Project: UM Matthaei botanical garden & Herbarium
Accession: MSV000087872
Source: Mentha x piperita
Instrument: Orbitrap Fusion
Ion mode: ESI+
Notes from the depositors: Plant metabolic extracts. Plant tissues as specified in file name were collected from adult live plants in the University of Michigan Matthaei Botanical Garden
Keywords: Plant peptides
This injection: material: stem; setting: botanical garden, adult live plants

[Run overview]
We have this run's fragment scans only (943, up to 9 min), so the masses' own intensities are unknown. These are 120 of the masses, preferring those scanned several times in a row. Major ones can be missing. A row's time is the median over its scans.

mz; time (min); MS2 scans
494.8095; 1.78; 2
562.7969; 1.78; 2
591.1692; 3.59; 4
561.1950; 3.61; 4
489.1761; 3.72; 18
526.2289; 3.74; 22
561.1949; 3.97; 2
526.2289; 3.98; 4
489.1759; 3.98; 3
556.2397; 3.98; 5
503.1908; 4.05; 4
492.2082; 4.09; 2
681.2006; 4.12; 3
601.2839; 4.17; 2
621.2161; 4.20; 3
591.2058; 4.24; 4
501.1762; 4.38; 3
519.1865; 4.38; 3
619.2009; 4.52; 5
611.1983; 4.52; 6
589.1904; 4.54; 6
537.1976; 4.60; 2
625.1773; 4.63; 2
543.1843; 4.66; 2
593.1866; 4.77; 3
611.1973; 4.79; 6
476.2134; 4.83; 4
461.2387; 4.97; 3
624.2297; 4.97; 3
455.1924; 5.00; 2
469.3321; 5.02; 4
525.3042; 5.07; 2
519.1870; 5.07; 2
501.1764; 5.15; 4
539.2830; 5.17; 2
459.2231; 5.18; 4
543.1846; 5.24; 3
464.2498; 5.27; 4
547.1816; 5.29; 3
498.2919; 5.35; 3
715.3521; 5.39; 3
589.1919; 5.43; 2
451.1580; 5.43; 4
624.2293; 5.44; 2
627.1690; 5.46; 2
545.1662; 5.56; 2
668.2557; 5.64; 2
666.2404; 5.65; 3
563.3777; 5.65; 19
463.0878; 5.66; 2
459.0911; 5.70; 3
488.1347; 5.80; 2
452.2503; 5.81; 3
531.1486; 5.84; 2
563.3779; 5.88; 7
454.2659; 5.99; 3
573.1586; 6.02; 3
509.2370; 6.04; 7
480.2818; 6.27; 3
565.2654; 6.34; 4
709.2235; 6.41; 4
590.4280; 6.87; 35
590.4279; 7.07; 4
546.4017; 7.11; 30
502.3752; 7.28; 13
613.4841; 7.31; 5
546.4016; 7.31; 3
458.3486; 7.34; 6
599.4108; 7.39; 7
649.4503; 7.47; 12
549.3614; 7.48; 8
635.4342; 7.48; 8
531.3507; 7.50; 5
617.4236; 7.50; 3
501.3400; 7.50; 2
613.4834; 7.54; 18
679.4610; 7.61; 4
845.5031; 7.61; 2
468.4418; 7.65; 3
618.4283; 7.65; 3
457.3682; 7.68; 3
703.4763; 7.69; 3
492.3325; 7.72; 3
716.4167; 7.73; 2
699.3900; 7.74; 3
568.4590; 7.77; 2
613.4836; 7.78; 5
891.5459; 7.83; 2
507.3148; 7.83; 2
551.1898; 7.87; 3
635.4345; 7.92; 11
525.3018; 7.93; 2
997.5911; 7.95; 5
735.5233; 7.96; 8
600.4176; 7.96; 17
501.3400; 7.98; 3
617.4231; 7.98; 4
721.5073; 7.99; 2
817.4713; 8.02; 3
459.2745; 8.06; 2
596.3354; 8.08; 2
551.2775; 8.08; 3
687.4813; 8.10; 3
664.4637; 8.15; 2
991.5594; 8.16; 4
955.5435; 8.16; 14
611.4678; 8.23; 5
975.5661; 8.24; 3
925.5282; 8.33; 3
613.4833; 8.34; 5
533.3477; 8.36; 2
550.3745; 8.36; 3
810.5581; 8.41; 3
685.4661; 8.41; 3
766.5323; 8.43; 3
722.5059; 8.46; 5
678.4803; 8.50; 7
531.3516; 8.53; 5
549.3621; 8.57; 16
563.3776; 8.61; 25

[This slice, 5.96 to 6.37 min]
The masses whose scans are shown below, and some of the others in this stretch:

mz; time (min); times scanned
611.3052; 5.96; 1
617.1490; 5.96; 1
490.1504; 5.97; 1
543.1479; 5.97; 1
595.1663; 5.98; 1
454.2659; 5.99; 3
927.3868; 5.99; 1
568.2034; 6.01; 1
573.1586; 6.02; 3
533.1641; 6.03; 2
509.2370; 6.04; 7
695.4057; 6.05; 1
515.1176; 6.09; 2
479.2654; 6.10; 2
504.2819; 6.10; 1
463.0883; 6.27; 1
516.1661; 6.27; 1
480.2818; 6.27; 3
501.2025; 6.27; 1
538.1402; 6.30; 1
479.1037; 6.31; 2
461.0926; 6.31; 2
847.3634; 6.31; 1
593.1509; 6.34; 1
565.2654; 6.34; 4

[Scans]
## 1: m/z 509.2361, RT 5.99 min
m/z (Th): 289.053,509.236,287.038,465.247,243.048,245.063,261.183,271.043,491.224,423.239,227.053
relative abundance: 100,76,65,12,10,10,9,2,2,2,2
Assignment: Ion C24H38NaO10+, likely [M+Na]+ of C24H38O10; structure open. (p = 0.98).
Assigned peaks:
- 509.236 C24H38NaO10+ precursor
- 465.247 C23H38NaO8+ loss of CO2
- 289.053 C9H14NaO9+
- 287.038 C9H12NaO9+
- 261.183 C15H26NaO2+
- 245.063 C8H14NaO7+
- 243.048 C8H12NaO7+

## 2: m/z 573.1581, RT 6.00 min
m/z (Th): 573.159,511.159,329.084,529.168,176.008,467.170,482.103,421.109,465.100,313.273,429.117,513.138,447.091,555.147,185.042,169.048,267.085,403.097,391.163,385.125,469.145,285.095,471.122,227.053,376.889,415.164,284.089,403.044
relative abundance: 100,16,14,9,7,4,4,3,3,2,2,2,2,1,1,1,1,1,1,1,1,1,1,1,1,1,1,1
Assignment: Ion C26H30NaO13+, likely [M+Na]+ of C26H30O13; structure open. (p = 0.99). Class: Saccharolipids.
Assigned peaks:
- 573.159 C26H30NaO13+ precursor
- 555.147 C26H28NaO12+ loss of H2O
- 529.168 C25H30NaO11+ loss of CO2
- 513.138 C24H26NaO11+ loss of C2H4O2
- 511.159 C25H28NaO10+ loss of CH2O3
- 482.103 C19H23NaO13+•
- 467.170 C24H28NaO8+
- 447.091 C19H20NaO11+
- 429.117 C20H22NaO9+
- 329.084 C12H18NaO9+
- 285.095 C11H18NaO7+
- 267.085 C11H16NaO6+
- 227.053 C8H12NaO6+
- 185.042 C6H10NaO5+
- 176.008 C7H5NaO4+•
- 169.048 C6H10NaO4+

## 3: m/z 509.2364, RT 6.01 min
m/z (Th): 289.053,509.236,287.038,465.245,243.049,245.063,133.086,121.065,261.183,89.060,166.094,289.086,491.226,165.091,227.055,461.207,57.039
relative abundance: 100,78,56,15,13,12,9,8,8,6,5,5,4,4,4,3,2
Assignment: Ion C24H38NaO10+, likely [M+Na]+ of C24H38O10; structure open. (p = 0.96).
Assigned peaks:
- 509.236 C24H38NaO10+ precursor
- 491.226 C24H36NaO9+ loss of H2O
- 289.053 C9H14NaO9+
- 287.038 C9H12NaO9+
- 261.183 C15H26NaO2+
- 245.063 C8H14NaO7+
- 243.049 C8H12NaO7+
- 133.086 C6H13O3+
- 121.065 C8H9O+
- 89.060 C4H9O2+

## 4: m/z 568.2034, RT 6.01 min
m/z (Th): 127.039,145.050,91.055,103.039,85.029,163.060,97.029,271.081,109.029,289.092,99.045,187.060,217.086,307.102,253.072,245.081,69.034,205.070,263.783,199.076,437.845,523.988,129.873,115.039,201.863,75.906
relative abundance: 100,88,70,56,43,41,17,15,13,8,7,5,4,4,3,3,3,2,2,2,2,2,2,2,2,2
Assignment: Appears at about the same time as scan 2, and together they fit one molecule, C26H30O13, as [M+Na]+ there and [M+NH4]+ here. So this ion is probably C26H34NO13+.
Assigned peaks:
- 289.092 C12H17O8+
- 271.081 C12H15O7+
- 217.086 C13H13O3+
- 187.060 C8H11O5+
- 163.060 C6H11O5+
- 145.050 C6H9O4+
- 127.039 C6H7O3+
- 109.029 C6H5O2+
- 103.039 C4H7O3+
- 99.045 C5H7O2+
- 97.029 C5H5O2+
- 91.055 C7H7+
- 85.029 C4H5O2+

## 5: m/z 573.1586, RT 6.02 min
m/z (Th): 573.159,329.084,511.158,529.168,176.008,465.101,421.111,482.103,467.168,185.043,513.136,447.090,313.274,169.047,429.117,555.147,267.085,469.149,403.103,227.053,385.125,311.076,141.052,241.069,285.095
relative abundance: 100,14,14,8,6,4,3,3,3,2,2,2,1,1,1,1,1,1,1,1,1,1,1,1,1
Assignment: Ion C26H30NaO13+, likely [M+Na]+ of C26H30O13; structure open. (p = 0.99). Class: Saccharolipids.
Assigned peaks:
- 573.159 C26H30NaO13+ precursor
- 529.168 C25H30NaO11+ loss of CO2
- 511.158 C25H28NaO10+ loss of CH2O3
- 482.103 C19H23NaO13+•
- 467.168 C24H28NaO8+
- 465.101 C19H22NaO12+
- 447.090 C19H20NaO11+
- 429.117 C20H22NaO9+
- 421.111 C18H22NaO10+
- 403.103 C20H19O9+
- 329.084 C12H18NaO9+
- 311.076 C14H15O8+
- 267.085 C11H16NaO6+
- 227.053 C8H12NaO6+
- 185.043 C6H10NaO5+
- 176.008 C7H5NaO4+•
- 169.047 C6H10NaO4+

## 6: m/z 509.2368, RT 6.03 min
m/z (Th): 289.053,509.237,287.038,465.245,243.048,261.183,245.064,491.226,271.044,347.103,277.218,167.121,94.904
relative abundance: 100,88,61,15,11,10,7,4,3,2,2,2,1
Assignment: Ion C24H38NaO10+, likely [M+Na]+ of C24H38O10; structure open. (p = 0.98).
Assigned peaks:
- 509.237 C24H38NaO10+ precursor
- 465.245 C23H38NaO8+ loss of CO2
- 289.053 C9H14NaO9+
- 287.038 C9H12NaO9+
- 261.183 C15H26NaO2+
- 245.064 C8H14NaO7+
- 243.048 C8H12NaO7+

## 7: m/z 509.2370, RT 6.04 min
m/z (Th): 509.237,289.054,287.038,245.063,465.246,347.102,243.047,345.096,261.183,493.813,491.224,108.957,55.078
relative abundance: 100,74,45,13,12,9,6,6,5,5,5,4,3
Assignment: Ion C24H38NaO10+, likely [M+Na]+ of C24H38O10; structure open. (p = 0.96).
Assigned peaks:
- 509.237 C24H38NaO10+ precursor
- 465.246 C23H38NaO8+ loss of CO2
- 289.054 C9H14NaO9+
- 287.038 C9H12NaO9+
- 261.183 C15H26NaO2+
- 245.063 C8H14NaO7+
- 243.047 C8H12NaO7+

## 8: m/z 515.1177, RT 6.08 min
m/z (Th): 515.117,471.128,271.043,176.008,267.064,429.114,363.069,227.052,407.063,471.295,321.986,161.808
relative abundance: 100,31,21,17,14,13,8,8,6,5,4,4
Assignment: Ion C23H24NaO12+, likely [M+Na]+ of C23H24O12; structure open. (p = 0.97).
Assigned peaks:
- 515.117 C23H24NaO12+ precursor
- 471.128 C22H24NaO10+ loss of CO2
- 363.069 C15H16NaO9+
- 271.043 C9H12NaO8+
- 267.064 C14H12NaO4+
- 176.008 C7H5NaO4+•

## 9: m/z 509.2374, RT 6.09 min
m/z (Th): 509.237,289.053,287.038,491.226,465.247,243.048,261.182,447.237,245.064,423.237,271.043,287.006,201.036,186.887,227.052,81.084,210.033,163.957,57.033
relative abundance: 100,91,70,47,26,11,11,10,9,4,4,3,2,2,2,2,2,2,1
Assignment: Ion C24H38NaO10+, likely [M+Na]+ of C24H38O10; structure open. (p = 0.95).
Assigned peaks:
- 509.237 C24H38NaO10+ precursor
- 491.226 C24H36NaO9+ loss of H2O
- 465.247 C23H38NaO8+ loss of CO2
- 447.237 C23H36NaO7+ loss of CH2O3
- 423.237 C21H36NaO7+ loss of C3H2O3
- 289.053 C9H14NaO9+
- 287.038 C9H12NaO9+
- 271.043 C9H12NaO8+
- 261.182 C15H26NaO2+
- 245.064 C8H14NaO7+
- 243.048 C8H12NaO7+

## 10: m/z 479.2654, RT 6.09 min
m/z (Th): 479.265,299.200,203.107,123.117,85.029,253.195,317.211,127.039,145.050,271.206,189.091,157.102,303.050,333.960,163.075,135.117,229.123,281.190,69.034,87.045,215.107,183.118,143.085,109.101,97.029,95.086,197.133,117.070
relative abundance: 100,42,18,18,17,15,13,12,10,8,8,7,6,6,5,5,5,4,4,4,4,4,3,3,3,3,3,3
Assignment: Small ions: 145.050 C6H9O4+, 143.085 C11H11+, 135.117 C10H15+, 127.039 C6H7O3+, 123.117 C9H15+, 117.070 C9H9+, 109.101 C8H13+, 95.086 C7H11+, 87.045 C4H7O2+. Tentative formulas, best first: C26H39O8+, score 0.25. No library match.

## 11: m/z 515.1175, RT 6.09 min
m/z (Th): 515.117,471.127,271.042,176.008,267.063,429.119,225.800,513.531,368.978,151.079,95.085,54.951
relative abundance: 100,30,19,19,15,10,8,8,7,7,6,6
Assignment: Ion C23H24NaO12+, likely [M+Na]+ of C23H24O12; structure open. (p = 0.93).
Assigned peaks:
- 515.117 C23H24NaO12+ precursor
- 471.127 C22H24NaO10+ loss of CO2
- 429.119 C22H21O9+ loss of CH3NaO3
- 271.042 C9H12NaO8+
- 267.063 C14H12NaO4+
- 176.008 C7H5NaO4+•
- 95.085 C7H11+

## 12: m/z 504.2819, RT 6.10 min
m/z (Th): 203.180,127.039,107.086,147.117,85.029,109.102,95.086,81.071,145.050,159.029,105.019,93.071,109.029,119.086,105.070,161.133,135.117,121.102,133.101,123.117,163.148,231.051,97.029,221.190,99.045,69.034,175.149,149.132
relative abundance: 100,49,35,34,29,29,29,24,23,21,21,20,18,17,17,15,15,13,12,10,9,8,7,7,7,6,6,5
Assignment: Appears at about the same time as scan 1, and together they fit one molecule, C24H38O10, as [M+Na]+ there and [M+NH4]+ here. So this ion is probably C24H42NO10+.
Assigned peaks:
- 231.051 C9H11O7+
- 221.190 C15H25O+
- 203.180 C15H23+
- 175.149 C13H19+
- 163.148 C12H19+
- 161.133 C12H17+
- 159.029 C6H7O5+
- 149.132 C11H17+
- 147.117 C11H15+
- 145.050 C6H9O4+
- 135.117 C10H15+
- 133.101 C10H13+
- 127.039 C6H7O3+
- 123.117 C9H15+
- 121.102 C9H13+
- 119.086 C9H11+
- 109.102 C8H13+
- 109.029 C6H5O2+
- 107.086 C8H11+
- 105.070 C8H9+
- 105.019 C3H5O4+
- 99.045 C5H7O2+
- 97.029 C5H5O2+
- 95.086 C7H11+
- 93.071 C7H9+
- 85.029 C4H5O2+
- 81.071 C6H9+
- 69.034 C4H5O+

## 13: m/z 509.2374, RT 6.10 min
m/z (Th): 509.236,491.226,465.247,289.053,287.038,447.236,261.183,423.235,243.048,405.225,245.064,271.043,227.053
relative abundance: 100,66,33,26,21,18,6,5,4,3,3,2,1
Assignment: Ion C24H38NaO10+, likely [M+Na]+ of C24H38O10; structure open. (p = 0.99).
Assigned peaks:
- 509.236 C24H38NaO10+ precursor
- 491.226 C24H36NaO9+ loss of H2O
- 465.247 C23H38NaO8+ loss of CO2
- 447.236 C23H36NaO7+ loss of CH2O3
- 423.235 C21H36NaO7+ loss of C3H2O3
- 405.225 C21H34NaO6+
- 289.053 C9H14NaO9+
- 287.038 C9H12NaO9+
- 261.183 C15H26NaO2+
- 245.064 C8H14NaO7+
- 243.048 C8H12NaO7+

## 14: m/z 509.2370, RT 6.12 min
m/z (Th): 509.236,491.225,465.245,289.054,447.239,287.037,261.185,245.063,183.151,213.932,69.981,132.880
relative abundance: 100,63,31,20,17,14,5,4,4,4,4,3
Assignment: Ion C24H38NaO10+, likely [M+Na]+ of C24H38O10; structure open. (p = 0.97).
Assigned peaks:
- 509.236 C24H38NaO10+ precursor
- 491.225 C24H36NaO9+ loss of H2O
- 465.245 C23H38NaO8+ loss of CO2
- 289.054 C9H14NaO9+
- 261.185 C17H25O2+
- 245.063 C8H14NaO7+

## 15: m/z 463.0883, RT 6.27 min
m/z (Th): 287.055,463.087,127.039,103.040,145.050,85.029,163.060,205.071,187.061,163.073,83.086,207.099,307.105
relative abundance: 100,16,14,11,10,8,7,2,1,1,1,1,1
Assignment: [M+H]+ of C21H18O12; a weak lead is Luteolin 7-glucuronide, O=C(O)C1OC(Oc2cc(O)c3c(=O)cc(-c4ccc(O)c(O)c4)oc3c2)C(O)C(O)C1O or something close to it. (p = 0.69). Class: Flavonoids.
Assigned peaks:
- 463.087 C21H19O12+ precursor
- 287.055 C15H11O6+
- 163.060 C6H11O5+
- 145.050 C6H9O4+
- 127.039 C6H7O3+
- 103.040 C4H7O3+
- 85.029 C4H5O2+

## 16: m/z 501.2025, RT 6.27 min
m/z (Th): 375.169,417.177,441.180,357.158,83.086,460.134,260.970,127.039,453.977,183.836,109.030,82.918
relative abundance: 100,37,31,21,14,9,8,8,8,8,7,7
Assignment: Small ions: 127.039 C6H7O3+, 83.086 C6H11+. No confident formula. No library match.

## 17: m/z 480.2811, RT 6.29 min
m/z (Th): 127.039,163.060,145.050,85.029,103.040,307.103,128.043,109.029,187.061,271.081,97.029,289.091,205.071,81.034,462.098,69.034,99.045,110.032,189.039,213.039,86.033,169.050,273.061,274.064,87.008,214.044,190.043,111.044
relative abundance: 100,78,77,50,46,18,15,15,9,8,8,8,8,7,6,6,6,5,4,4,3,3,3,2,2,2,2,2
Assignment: Ion C22H42NO10+, likely [M+NH4]+ of C22H38O10; structure open. (p = 0.95).
Assigned peaks:
- 307.103 C12H19O9+
- 205.071 C8H13O6+
- 187.061 C8H11O5+
- 163.060 C6H11O5+
- 145.050 C6H9O4+
- 127.039 C6H7O3+
- 109.029 C6H5O2+
- 103.040 C4H7O3+
- 99.045 C5H7O2+
- 97.029 C5H5O2+
- 85.029 C4H5O2+
- 81.034 C5H5O+
- 69.034 C4H5O+

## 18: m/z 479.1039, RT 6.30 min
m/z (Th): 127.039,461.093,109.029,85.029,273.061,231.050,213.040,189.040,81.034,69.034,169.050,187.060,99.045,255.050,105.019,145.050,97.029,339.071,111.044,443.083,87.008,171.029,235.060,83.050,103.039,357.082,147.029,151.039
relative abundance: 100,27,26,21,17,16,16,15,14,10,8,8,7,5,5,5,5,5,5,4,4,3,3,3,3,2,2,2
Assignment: Best ion formula, uncertain: C18H23O15+. (p = 0.77).
Assigned peaks:
- 461.093 C18H21O14+ loss of H2O
- 443.083 C18H19O13+ loss of 2 H2O
- 339.071 C15H15O9+
- 273.061 C11H13O8+
- 255.050 C11H11O7+
- 231.050 C9H11O7+
- 213.040 C9H9O6+
- 189.040 C7H9O6+
- 187.060 C8H11O5+
- 169.050 C8H9O4+
- 145.050 C6H9O4+
- 127.039 C6H7O3+
- 111.044 C6H7O2+
- 109.029 C6H5O2+
- 105.019 C3H5O4+
- 99.045 C5H7O2+
- 97.029 C5H5O2+
- 87.008 C3H3O3+
- 85.029 C4H5O2+
- 81.034 C5H5O+
- 69.034 C4H5O+

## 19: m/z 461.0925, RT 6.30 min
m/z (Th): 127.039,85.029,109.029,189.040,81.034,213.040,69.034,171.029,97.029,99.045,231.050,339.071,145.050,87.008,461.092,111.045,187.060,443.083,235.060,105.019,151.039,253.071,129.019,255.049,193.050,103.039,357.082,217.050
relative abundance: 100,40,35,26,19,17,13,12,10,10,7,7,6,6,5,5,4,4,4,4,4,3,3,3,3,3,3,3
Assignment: Best ion formula, uncertain: C18H21O14+. (p = 0.75).
Assigned peaks:
- 461.092 C18H21O14+ precursor
- 443.083 C18H19O13+ loss of H2O
- 339.071 C15H15O9+
- 235.060 C12H11O5+
- 231.050 C9H11O7+
- 213.040 C9H9O6+
- 189.040 C7H9O6+
- 187.060 C8H11O5+
- 171.029 C7H7O5+
- 145.050 C6H9O4+
- 127.039 C6H7O3+
- 111.045 C6H7O2+
- 109.029 C6H5O2+
- 99.045 C5H7O2+
- 97.029 C5H5O2+
- 87.008 C3H3O3+
- 85.029 C4H5O2+
- 81.034 C5H5O+
- 69.034 C4H5O+

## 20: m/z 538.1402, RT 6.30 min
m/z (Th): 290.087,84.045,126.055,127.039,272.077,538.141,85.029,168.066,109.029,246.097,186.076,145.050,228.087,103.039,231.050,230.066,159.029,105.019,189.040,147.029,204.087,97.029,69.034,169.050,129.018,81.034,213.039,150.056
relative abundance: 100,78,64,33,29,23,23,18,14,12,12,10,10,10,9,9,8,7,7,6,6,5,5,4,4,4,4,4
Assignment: Best ion formula, uncertain: C20H28NO16+. (p = 0.75).
Assigned peaks:
- 538.141 C20H28NO16+ precursor
- 290.087 C11H16NO8+
- 272.077 C11H14NO7+
- 246.097 C10H16NO6+
- 231.050 C9H11O7+
- 230.066 C9H12NO6+
- 228.087 C10H14NO5+
- 204.087 C8H14NO5+
- 189.040 C7H9O6+
- 186.076 C8H12NO4+
- 169.050 C8H9O4+
- 168.066 C8H10NO3+
- 159.029 C6H7O5+
- 147.029 C5H7O5+
- 145.050 C6H9O4+
- 127.039 C6H7O3+
- 126.055 C6H8NO2+
- 109.029 C6H5O2+
- 105.019 C3H5O4+
- 103.039 C4H7O3+
- 97.029 C5H5O2+
- 85.029 C4H5O2+
- 84.045 C4H6NO+
- 69.034 C4H5O+

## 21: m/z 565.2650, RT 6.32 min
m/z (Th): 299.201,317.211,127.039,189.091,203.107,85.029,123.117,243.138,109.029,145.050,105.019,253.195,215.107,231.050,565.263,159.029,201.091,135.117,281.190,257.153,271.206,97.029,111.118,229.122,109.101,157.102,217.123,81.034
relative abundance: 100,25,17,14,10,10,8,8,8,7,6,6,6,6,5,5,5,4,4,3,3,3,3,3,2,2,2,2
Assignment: Ion C29H41O11+, likely [M+H]+ of C29H40O11; structure open. (p = 0.98). Class: Prenol lipids.
Assigned peaks:
- 565.263 C29H41O11+ precursor
- 317.211 C20H29O3+
- 299.201 C20H27O2+
- 253.195 C19H25+
- 243.138 C16H19O2+
- 231.050 C9H11O7+
- 215.107 C14H15O2+
- 203.107 C13H15O2+
- 201.091 C13H13O2+
- 189.091 C12H13O2+
- 159.029 C6H7O5+
- 145.050 C6H9O4+
- 127.039 C6H7O3+
- 123.117 C9H15+
- 109.029 C6H5O2+
- 105.019 C3H5O4+
- 85.029 C4H5O2+

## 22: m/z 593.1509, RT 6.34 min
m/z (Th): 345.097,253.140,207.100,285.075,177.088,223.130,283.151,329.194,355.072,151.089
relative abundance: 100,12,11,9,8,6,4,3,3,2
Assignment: Composition C27H29O15+; not identified further. (p = 0.93).
Assigned peaks:
- 345.097 C18H17O7+

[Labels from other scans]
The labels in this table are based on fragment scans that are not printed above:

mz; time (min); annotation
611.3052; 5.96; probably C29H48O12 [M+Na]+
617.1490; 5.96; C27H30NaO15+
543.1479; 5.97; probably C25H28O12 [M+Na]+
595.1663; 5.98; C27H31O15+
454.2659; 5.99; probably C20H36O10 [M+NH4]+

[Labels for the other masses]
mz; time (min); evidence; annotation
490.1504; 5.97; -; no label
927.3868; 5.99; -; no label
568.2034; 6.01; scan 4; probably C26H30O13 [M+NH4]+
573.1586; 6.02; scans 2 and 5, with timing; probably [M+Na]+ of the molecule that gives 568.2034 (C26H30O13)
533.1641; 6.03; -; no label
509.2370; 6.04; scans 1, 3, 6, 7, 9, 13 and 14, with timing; probably [M+Na]+ of the molecule that gives 504.2819 (C24H38O10)
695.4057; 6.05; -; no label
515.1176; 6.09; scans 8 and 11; probably C23H24O12 [M+Na]+
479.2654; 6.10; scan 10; no label
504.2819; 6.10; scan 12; probably C24H38O10 [M+NH4]+
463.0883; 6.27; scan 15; tentatively Luteolin 7-glucuronide or an isomer, C21H18O12 [M+H]+
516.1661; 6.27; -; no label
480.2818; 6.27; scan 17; probably C22H38O10 [M+NH4]+
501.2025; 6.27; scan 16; no label
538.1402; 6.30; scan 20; tentatively C20H28NO16+
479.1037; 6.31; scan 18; tentatively C18H23O15+
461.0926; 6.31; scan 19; tentatively C18H21O14+
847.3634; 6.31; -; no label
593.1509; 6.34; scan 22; C27H29O15+
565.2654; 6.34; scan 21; probably C29H40O11 [M+H]+

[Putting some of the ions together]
- At 6.01 min, 2 masses probably come from one molecule, C26H30O13: 568.2034 [M+NH4]+ and 573.1586 [M+Na]+.
- At 6.10 min, 2 masses probably come from one molecule, C24H38O10: 504.2819 [M+NH4]+ and 509.2370 [M+Na]+.